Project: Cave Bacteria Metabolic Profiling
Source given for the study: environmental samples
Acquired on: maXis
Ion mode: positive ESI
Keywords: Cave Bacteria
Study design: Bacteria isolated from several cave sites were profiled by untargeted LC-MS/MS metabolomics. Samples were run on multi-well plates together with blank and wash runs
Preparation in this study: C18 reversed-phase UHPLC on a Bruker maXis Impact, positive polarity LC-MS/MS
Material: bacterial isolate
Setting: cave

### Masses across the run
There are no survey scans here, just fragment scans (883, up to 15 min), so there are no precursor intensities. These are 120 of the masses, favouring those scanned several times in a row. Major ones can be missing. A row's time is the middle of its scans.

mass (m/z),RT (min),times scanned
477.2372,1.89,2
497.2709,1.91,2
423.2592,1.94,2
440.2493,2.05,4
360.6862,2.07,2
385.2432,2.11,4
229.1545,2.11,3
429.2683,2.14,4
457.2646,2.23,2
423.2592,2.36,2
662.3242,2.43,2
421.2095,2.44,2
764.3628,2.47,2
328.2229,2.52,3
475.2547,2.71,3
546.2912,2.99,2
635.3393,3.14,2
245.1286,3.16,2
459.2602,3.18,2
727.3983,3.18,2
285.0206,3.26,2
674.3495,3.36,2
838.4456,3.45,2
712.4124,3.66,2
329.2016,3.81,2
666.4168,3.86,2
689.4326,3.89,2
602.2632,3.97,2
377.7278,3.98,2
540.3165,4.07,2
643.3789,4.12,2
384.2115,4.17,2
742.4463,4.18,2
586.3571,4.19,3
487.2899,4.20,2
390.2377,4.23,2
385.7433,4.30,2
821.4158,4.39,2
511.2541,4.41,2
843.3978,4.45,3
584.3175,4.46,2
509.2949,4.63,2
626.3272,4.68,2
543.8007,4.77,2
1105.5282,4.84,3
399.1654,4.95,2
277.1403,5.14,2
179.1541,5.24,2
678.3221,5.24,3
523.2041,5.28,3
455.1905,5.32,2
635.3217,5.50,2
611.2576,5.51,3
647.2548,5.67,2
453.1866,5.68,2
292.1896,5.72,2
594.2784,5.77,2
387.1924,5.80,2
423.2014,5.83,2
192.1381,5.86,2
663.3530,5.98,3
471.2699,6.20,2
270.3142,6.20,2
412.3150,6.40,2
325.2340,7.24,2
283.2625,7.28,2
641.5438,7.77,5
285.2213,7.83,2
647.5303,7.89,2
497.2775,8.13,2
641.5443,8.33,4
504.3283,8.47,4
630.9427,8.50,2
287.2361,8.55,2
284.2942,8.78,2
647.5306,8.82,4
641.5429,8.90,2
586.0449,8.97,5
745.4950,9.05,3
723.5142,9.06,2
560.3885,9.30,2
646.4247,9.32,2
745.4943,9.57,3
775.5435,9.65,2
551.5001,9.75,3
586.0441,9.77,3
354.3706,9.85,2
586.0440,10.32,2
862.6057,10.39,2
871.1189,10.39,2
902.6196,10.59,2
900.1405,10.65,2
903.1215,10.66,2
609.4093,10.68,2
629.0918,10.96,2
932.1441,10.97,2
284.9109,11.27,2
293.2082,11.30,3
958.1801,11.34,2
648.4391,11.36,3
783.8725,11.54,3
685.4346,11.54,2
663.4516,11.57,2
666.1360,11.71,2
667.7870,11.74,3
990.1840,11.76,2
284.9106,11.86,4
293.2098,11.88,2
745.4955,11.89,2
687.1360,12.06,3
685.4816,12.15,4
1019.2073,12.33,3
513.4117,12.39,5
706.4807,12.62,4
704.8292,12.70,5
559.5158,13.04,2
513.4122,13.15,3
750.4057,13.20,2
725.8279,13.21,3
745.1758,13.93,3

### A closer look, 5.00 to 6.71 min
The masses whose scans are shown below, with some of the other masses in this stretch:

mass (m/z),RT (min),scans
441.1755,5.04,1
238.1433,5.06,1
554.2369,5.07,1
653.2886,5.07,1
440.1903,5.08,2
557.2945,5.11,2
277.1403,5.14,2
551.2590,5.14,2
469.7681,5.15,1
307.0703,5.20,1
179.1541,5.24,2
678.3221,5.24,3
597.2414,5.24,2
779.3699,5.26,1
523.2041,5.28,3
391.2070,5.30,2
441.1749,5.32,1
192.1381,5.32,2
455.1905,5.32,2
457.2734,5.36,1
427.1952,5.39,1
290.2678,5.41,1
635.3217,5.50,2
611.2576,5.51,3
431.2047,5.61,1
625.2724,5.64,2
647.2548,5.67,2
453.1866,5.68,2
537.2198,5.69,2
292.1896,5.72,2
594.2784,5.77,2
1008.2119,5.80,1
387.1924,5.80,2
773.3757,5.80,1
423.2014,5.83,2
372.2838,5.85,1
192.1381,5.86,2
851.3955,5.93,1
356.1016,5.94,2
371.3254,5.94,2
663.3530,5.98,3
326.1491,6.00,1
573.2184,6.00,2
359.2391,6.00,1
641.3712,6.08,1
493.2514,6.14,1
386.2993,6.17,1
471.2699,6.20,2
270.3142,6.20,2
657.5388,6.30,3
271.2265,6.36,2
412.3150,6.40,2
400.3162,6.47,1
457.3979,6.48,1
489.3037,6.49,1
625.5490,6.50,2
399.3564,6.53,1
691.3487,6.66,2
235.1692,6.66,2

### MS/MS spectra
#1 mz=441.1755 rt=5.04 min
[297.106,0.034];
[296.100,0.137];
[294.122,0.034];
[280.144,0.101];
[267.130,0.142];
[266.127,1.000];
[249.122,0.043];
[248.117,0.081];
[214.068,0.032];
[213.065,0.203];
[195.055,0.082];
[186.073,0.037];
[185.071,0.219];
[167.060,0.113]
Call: C22H25N4O6+; most likely C22H24N4O6 as [M+H]+. No structure assigned. Confidence 0.96. Likely class: Carboxylic acids and derivatives.
Chance of each structure for C22H24N4O6 [M+H]+:
  0.22 CC(C)C(NC(=O)c1cc2c(cn1)[nH]c1ccccc12)C(=O)NC(CCC(=O)O)C(=O)O (in silico)
  0.78 none of these
Peaks:
  280.144: C17H18N3O+
  266.127: C16H16N3O+
  248.117: C16H14N3+
  213.065: C12H9N2O2+
  195.055: C12H7N2O+
  185.071: C11H9N2O+
  167.060: C11H7N2+

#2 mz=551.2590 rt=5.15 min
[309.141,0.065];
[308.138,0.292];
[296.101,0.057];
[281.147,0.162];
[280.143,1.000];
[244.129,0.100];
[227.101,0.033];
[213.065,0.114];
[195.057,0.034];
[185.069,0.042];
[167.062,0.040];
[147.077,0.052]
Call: C28H35N6O6+; most likely C28H34N6O6 as [M+H]+. No structure assigned. Confidence 0.93. Likely class: Carboxylic acids and derivatives.
Peaks:
  244.129: C10H18N3O4+
  147.077: C5H11N2O3+

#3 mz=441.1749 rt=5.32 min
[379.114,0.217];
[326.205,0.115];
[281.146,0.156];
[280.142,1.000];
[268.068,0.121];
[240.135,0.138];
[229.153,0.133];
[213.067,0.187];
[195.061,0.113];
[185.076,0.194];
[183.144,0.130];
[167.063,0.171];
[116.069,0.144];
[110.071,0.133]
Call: C22H25N4O6+; most likely C22H24N4O6 as [M+H]+. No structure assigned. Confidence 0.89. Likely class: Carboxylic acids and derivatives. A better scan would help confirm this.
Peaks:
  240.135: C11H18N3O3+
  213.067: C12H9N2O2+
  195.061: C5H11N2O6+
  185.076: C4H13N2O6+
  110.071: C5H8N3+

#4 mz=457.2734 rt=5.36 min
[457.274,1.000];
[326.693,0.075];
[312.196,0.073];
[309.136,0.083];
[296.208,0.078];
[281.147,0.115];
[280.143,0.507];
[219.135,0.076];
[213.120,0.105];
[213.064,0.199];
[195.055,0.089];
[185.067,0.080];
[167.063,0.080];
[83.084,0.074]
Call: Small ions: 83.084 C6H11+. Formula: undetermined. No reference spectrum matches.

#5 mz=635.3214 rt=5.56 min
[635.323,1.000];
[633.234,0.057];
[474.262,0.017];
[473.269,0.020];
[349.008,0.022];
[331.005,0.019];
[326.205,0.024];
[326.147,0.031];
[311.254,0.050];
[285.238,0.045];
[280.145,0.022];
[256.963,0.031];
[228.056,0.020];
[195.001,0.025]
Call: Losses from the precursor: C6H10O5 to 473.269. Formula: undetermined. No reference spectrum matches.

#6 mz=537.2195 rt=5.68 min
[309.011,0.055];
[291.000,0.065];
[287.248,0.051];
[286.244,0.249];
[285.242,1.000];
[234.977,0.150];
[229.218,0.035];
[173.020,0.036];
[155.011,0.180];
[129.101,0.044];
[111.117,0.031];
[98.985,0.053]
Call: Formula candidates: C22H38N2O11P+ 0.09. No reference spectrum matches.

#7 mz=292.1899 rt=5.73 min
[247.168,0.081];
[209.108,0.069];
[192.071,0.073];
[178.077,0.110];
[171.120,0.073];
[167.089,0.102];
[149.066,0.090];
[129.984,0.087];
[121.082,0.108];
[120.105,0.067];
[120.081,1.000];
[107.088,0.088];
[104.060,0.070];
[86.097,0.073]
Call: C17H26NO3+; most likely C17H25NO3 as [M+H]+. No structure assigned. Confidence 0.96. Likely class: Carboxylic acids and derivatives.
Peaks:
  247.168: C16H23O2+
  120.081: C8H10N+
  86.097: C5H12N+

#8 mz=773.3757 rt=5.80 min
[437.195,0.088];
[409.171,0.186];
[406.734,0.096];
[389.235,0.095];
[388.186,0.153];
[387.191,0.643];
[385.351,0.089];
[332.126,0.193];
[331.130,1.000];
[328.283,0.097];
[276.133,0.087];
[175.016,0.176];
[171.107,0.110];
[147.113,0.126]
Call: Possibly a dimer of the ion at 387.191. Formula: undetermined. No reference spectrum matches.

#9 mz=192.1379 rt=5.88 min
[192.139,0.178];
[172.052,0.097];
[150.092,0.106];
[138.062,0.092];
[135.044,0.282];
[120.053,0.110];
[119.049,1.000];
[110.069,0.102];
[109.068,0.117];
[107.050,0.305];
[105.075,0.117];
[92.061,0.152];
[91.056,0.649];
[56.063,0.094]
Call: C12H18NO+; most likely C12H17NO as [M+H]+. No structure assigned. Confidence 0.96. Likely class: Benzene and substituted derivatives.
Chance of each structure for C12H17NO [M+H]+:
  0.25 DEET, CCN(CC)C(=O)c1cccc(C)c1
  0.75 none of these
Peaks:
  192.139: precursor
  150.092: C9H12NO+
  119.049: C8H7O+
  107.050: C7H7O+
  91.056: C7H7+

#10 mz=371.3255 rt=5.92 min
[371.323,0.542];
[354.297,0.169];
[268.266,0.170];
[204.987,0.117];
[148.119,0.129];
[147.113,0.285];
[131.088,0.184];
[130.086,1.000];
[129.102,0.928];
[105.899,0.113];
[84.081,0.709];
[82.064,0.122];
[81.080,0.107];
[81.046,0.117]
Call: Ion formula C21H43N2O3+; adduct and structure open. Confidence 0.98.
Peaks:
  371.323: precursor
  354.297: C21H40NO3+
  268.266: C17H34NO+
  147.113: C6H15N2O2+
  130.086: C6H12NO2+
  129.102: C6H13N2O+
  84.081: C5H10N+
  82.064: C5H8N+
  81.046: C4H5N2+

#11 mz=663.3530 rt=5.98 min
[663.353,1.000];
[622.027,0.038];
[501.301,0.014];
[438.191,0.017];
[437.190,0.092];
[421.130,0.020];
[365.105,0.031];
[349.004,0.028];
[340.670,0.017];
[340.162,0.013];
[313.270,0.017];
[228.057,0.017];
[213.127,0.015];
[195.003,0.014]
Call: Losses from the precursor: C6H10O5 to 501.301. Formula: undetermined. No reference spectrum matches.

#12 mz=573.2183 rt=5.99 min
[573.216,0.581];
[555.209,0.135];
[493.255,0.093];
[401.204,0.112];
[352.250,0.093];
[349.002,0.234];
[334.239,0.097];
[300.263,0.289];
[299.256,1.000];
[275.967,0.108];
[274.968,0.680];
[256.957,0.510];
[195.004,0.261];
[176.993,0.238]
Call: Losses from the precursor: H2O to 555.209. Formula candidates: C28H37N4O5S2+ 0.39. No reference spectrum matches.

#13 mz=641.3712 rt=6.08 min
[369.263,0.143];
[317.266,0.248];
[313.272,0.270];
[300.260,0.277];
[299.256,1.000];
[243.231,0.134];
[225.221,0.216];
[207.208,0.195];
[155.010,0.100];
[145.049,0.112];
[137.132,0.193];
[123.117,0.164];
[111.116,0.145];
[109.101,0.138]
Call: Best ion formula, uncertain: C30H57O14+.
Peaks:
  369.263: C21H37O5+
  317.266: C18H37O4+
  313.272: C19H37O3+
  299.256: C18H35O3+
  243.231: C15H31O2+
  225.221: C15H29O+
  145.049: C6H9O4+
  137.132: C10H17+
  123.117: C9H15+
  111.116: C8H15+
  109.101: C8H13+

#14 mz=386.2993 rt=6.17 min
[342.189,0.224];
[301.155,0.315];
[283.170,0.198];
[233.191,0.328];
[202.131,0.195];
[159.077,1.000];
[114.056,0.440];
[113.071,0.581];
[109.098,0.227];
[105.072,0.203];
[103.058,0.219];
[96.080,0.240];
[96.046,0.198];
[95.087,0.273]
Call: Small ions: 114.056 C5H8NO2+, 95.087 C7H11+. Formula: undetermined. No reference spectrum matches.

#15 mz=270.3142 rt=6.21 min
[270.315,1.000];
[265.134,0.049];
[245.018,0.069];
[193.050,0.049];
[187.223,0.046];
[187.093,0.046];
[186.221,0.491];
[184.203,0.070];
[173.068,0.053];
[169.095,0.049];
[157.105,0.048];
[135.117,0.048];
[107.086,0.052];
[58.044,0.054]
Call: Best ion formula, uncertain: C18H40N+. Confidence 0.70. Likely class: Organonitrogen compounds.
Peaks:
  270.315: precursor
  186.221: C12H28N+

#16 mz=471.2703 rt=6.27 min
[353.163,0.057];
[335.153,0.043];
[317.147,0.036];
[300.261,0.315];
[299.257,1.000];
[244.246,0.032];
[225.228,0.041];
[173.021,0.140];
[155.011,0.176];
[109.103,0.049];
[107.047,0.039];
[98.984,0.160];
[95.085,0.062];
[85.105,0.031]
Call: Lipid LPG 15:0 (C21H43O9P, [M+H]+); chains and positions are not fixed. Confidence 0.92.
Peaks:
  299.257: C18H35O3+
  173.021: C3H10O6P+
  155.011: C3H8O5P+
  98.984: H4O4P+
  95.085: C7H11+

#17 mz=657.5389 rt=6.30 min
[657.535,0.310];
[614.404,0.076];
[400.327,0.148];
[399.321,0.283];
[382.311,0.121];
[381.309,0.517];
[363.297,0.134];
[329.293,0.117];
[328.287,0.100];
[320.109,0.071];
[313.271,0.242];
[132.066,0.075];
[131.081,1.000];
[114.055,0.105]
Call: Formula: undetermined. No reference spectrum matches.

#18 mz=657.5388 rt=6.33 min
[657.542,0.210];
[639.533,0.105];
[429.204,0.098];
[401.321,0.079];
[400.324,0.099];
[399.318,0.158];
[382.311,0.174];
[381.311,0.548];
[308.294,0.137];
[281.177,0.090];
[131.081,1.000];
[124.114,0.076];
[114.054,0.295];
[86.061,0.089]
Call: Losses from the precursor: H2O to 639.533. Small ions: 86.061 C4H8NO+. Formula: undetermined. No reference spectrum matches.

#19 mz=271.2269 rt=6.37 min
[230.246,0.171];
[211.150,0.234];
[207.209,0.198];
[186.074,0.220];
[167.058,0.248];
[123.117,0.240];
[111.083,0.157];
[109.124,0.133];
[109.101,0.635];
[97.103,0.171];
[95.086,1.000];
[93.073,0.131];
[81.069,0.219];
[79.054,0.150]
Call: Best ion formula, uncertain: C16H31O3+.

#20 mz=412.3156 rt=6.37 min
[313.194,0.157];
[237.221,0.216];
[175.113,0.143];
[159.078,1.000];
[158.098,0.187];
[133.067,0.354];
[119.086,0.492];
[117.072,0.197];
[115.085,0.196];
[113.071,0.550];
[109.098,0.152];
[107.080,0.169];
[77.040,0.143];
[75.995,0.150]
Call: Best ion formula, uncertain: C22H42N3O4+. A better scan would help confirm this. Confidence 0.69.
Peaks:
  237.221: C16H29O+
  175.113: C12H15O+
  159.078: C6H11N2O3+
  158.098: C11H12N+
  119.086: C9H11+
  117.072: C9H9+
  115.085: C5H11N2O+
  113.071: C5H9N2O+
  107.080: C3H11N2O2+
  77.040: C6H5+

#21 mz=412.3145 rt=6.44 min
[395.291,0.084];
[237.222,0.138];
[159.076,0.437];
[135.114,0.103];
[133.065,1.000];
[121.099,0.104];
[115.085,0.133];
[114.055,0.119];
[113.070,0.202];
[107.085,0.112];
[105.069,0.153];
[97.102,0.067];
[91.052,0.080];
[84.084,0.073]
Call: Best ion formula, uncertain: C22H42N3O4+. Confidence 0.71. Likely class: Carboxylic acids and derivatives.
Peaks:
  395.291: C22H39N2O4+
  237.222: C16H29O+
  159.076: C6H11N2O3+
  135.114: C5H15N2O2+
  133.065: C9H9O+
  121.099: C4H13N2O2+
  115.085: C5H11N2O+
  114.055: C5H8NO2+
  113.070: C5H9N2O+
  107.085: C8H11+
  105.069: C8H9+
  97.102: C7H13+
  91.052: C2H7N2O2+

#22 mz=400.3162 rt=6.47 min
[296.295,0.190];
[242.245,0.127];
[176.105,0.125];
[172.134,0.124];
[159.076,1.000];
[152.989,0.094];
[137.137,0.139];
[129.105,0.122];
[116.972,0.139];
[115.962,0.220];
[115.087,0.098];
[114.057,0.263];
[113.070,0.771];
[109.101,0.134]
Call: C21H42N3O4+; most likely C21H41N3O4 as [M+H]+. No structure assigned. Confidence 0.83. Likely class: Carboxylic acids and derivatives.
Chance of each structure for C21H41N3O4 [M+H]+:
  0.05 Citrulline-C15:0, CCCCCCCCCCCCCCC(=O)NC(CCCNC(N)=O)C(=O)O (in silico)
  0.95 none of these
Peaks:
  296.295: C19H38NO+
  242.245: C15H32NO+
  172.134: C9H18NO2+
  159.076: C6H11N2O3+
  115.087: C5H11N2O+
  114.057: C5H8NO2+
  113.070: C5H9N2O+
  109.101: C8H13+

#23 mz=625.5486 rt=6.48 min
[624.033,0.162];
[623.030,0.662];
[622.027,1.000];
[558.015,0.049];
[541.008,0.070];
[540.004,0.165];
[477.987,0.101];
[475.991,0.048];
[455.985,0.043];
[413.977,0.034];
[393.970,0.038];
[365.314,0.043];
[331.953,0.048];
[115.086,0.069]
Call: Ion formula C37H73N2O5+; adduct and structure open. A better scan would help confirm this. Some main peaks are unassigned, so the spectrum may be mixed.

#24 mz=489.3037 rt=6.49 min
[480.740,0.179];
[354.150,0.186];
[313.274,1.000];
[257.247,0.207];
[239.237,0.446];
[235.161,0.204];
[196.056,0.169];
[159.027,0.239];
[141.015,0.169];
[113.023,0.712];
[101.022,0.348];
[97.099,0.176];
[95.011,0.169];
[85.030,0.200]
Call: Losses from the precursor: C6H8O6 to 313.274. Small ions: 97.099 C7H13+, 85.030 C4H5O2+. Formula: undetermined. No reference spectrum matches.

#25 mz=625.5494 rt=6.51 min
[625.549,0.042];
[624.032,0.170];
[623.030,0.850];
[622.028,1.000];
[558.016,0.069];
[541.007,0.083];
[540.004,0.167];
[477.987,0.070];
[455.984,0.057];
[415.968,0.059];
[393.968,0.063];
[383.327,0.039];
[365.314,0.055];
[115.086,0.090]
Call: Ion formula C37H73N2O5+; adduct and structure open. Some main peaks are unassigned, so the spectrum may be mixed.

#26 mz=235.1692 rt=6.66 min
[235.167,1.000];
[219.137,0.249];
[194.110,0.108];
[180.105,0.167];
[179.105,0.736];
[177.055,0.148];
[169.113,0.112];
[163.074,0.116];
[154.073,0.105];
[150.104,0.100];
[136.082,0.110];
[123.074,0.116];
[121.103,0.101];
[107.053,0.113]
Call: Best ion formula, uncertain: C15H23O2+.

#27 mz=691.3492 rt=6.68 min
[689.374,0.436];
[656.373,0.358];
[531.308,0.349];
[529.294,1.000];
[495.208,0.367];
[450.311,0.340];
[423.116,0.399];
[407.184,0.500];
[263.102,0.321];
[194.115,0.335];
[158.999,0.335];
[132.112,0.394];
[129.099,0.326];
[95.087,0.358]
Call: Losses from the precursor: C6H10O5 to 529.294. Small ions: 132.112 C5H14N3O+, 95.087 C7H11+. Formula: undetermined. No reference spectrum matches.

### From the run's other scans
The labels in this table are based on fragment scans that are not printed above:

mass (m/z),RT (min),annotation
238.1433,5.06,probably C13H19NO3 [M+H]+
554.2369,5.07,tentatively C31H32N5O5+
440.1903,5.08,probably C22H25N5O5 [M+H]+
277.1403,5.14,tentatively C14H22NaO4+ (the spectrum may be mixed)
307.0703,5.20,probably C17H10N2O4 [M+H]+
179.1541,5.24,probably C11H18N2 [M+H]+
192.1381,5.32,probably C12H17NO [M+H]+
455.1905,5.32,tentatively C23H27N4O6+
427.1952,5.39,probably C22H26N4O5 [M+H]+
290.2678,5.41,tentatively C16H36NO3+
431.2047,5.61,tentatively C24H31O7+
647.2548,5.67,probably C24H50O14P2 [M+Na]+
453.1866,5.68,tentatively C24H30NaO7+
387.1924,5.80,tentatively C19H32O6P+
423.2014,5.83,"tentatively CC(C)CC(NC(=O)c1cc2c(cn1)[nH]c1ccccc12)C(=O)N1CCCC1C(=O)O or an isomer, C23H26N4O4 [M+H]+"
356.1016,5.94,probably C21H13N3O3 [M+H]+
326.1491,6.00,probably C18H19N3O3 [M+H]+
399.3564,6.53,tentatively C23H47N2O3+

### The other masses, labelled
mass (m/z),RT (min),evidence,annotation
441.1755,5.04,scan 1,probably C22H24N4O6 [M+H]+
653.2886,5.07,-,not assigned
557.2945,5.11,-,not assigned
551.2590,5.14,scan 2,probably C28H34N6O6 [M+H]+
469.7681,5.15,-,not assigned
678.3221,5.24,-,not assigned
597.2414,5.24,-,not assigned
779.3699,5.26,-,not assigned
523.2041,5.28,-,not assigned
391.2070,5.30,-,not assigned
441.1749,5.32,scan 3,probably C22H24N4O6 [M+H]+
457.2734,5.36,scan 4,not assigned
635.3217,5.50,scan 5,not assigned
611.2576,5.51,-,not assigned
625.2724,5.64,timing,probably [M+H]+ of the molecule that gives 647.2548 (C24H50O14P2)
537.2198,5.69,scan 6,not assigned
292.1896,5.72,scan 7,probably C17H25NO3 [M+H]+
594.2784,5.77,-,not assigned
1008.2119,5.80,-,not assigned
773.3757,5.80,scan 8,not assigned
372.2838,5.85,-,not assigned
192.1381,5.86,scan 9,probably C12H17NO [M+H]+
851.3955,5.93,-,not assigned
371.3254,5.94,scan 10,C21H43N2O3+
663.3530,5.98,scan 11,not assigned
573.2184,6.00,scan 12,not assigned
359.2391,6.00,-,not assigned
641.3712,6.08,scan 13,tentatively C30H57O14+
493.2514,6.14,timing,probably [M+Na]+ of the molecule that gives 471.2699 (LPG 15:0)
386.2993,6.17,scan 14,not assigned
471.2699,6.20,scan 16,"LPG 15:0, C21H43O9P [M+H]+"
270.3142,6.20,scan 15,tentatively C18H40N+
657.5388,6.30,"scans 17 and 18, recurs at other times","not assigned (perhaps background, or a peak's tail)"
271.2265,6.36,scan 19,tentatively C16H31O3+
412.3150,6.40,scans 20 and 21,tentatively C22H42N3O4+
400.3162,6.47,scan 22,probably C21H41N3O4 [M+H]+
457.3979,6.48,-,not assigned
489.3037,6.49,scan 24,not assigned
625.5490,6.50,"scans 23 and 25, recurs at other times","probably C37H73N2O5+ (the spectrum may be mixed) (perhaps background, or a peak's tail)"
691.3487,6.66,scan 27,not assigned
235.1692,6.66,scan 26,tentatively C15H23O2+

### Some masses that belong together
- At 5.67 min, 2 masses probably come from one molecule, C24H50O14P2: 647.2548 [M+Na]+ and 625.2724 [M+H]+.
- At 6.20 min, 2 masses probably come from one molecule, LPG 15:0 (C21H43O9P): 471.2699 [M+H]+ and 493.2514 [M+Na]+.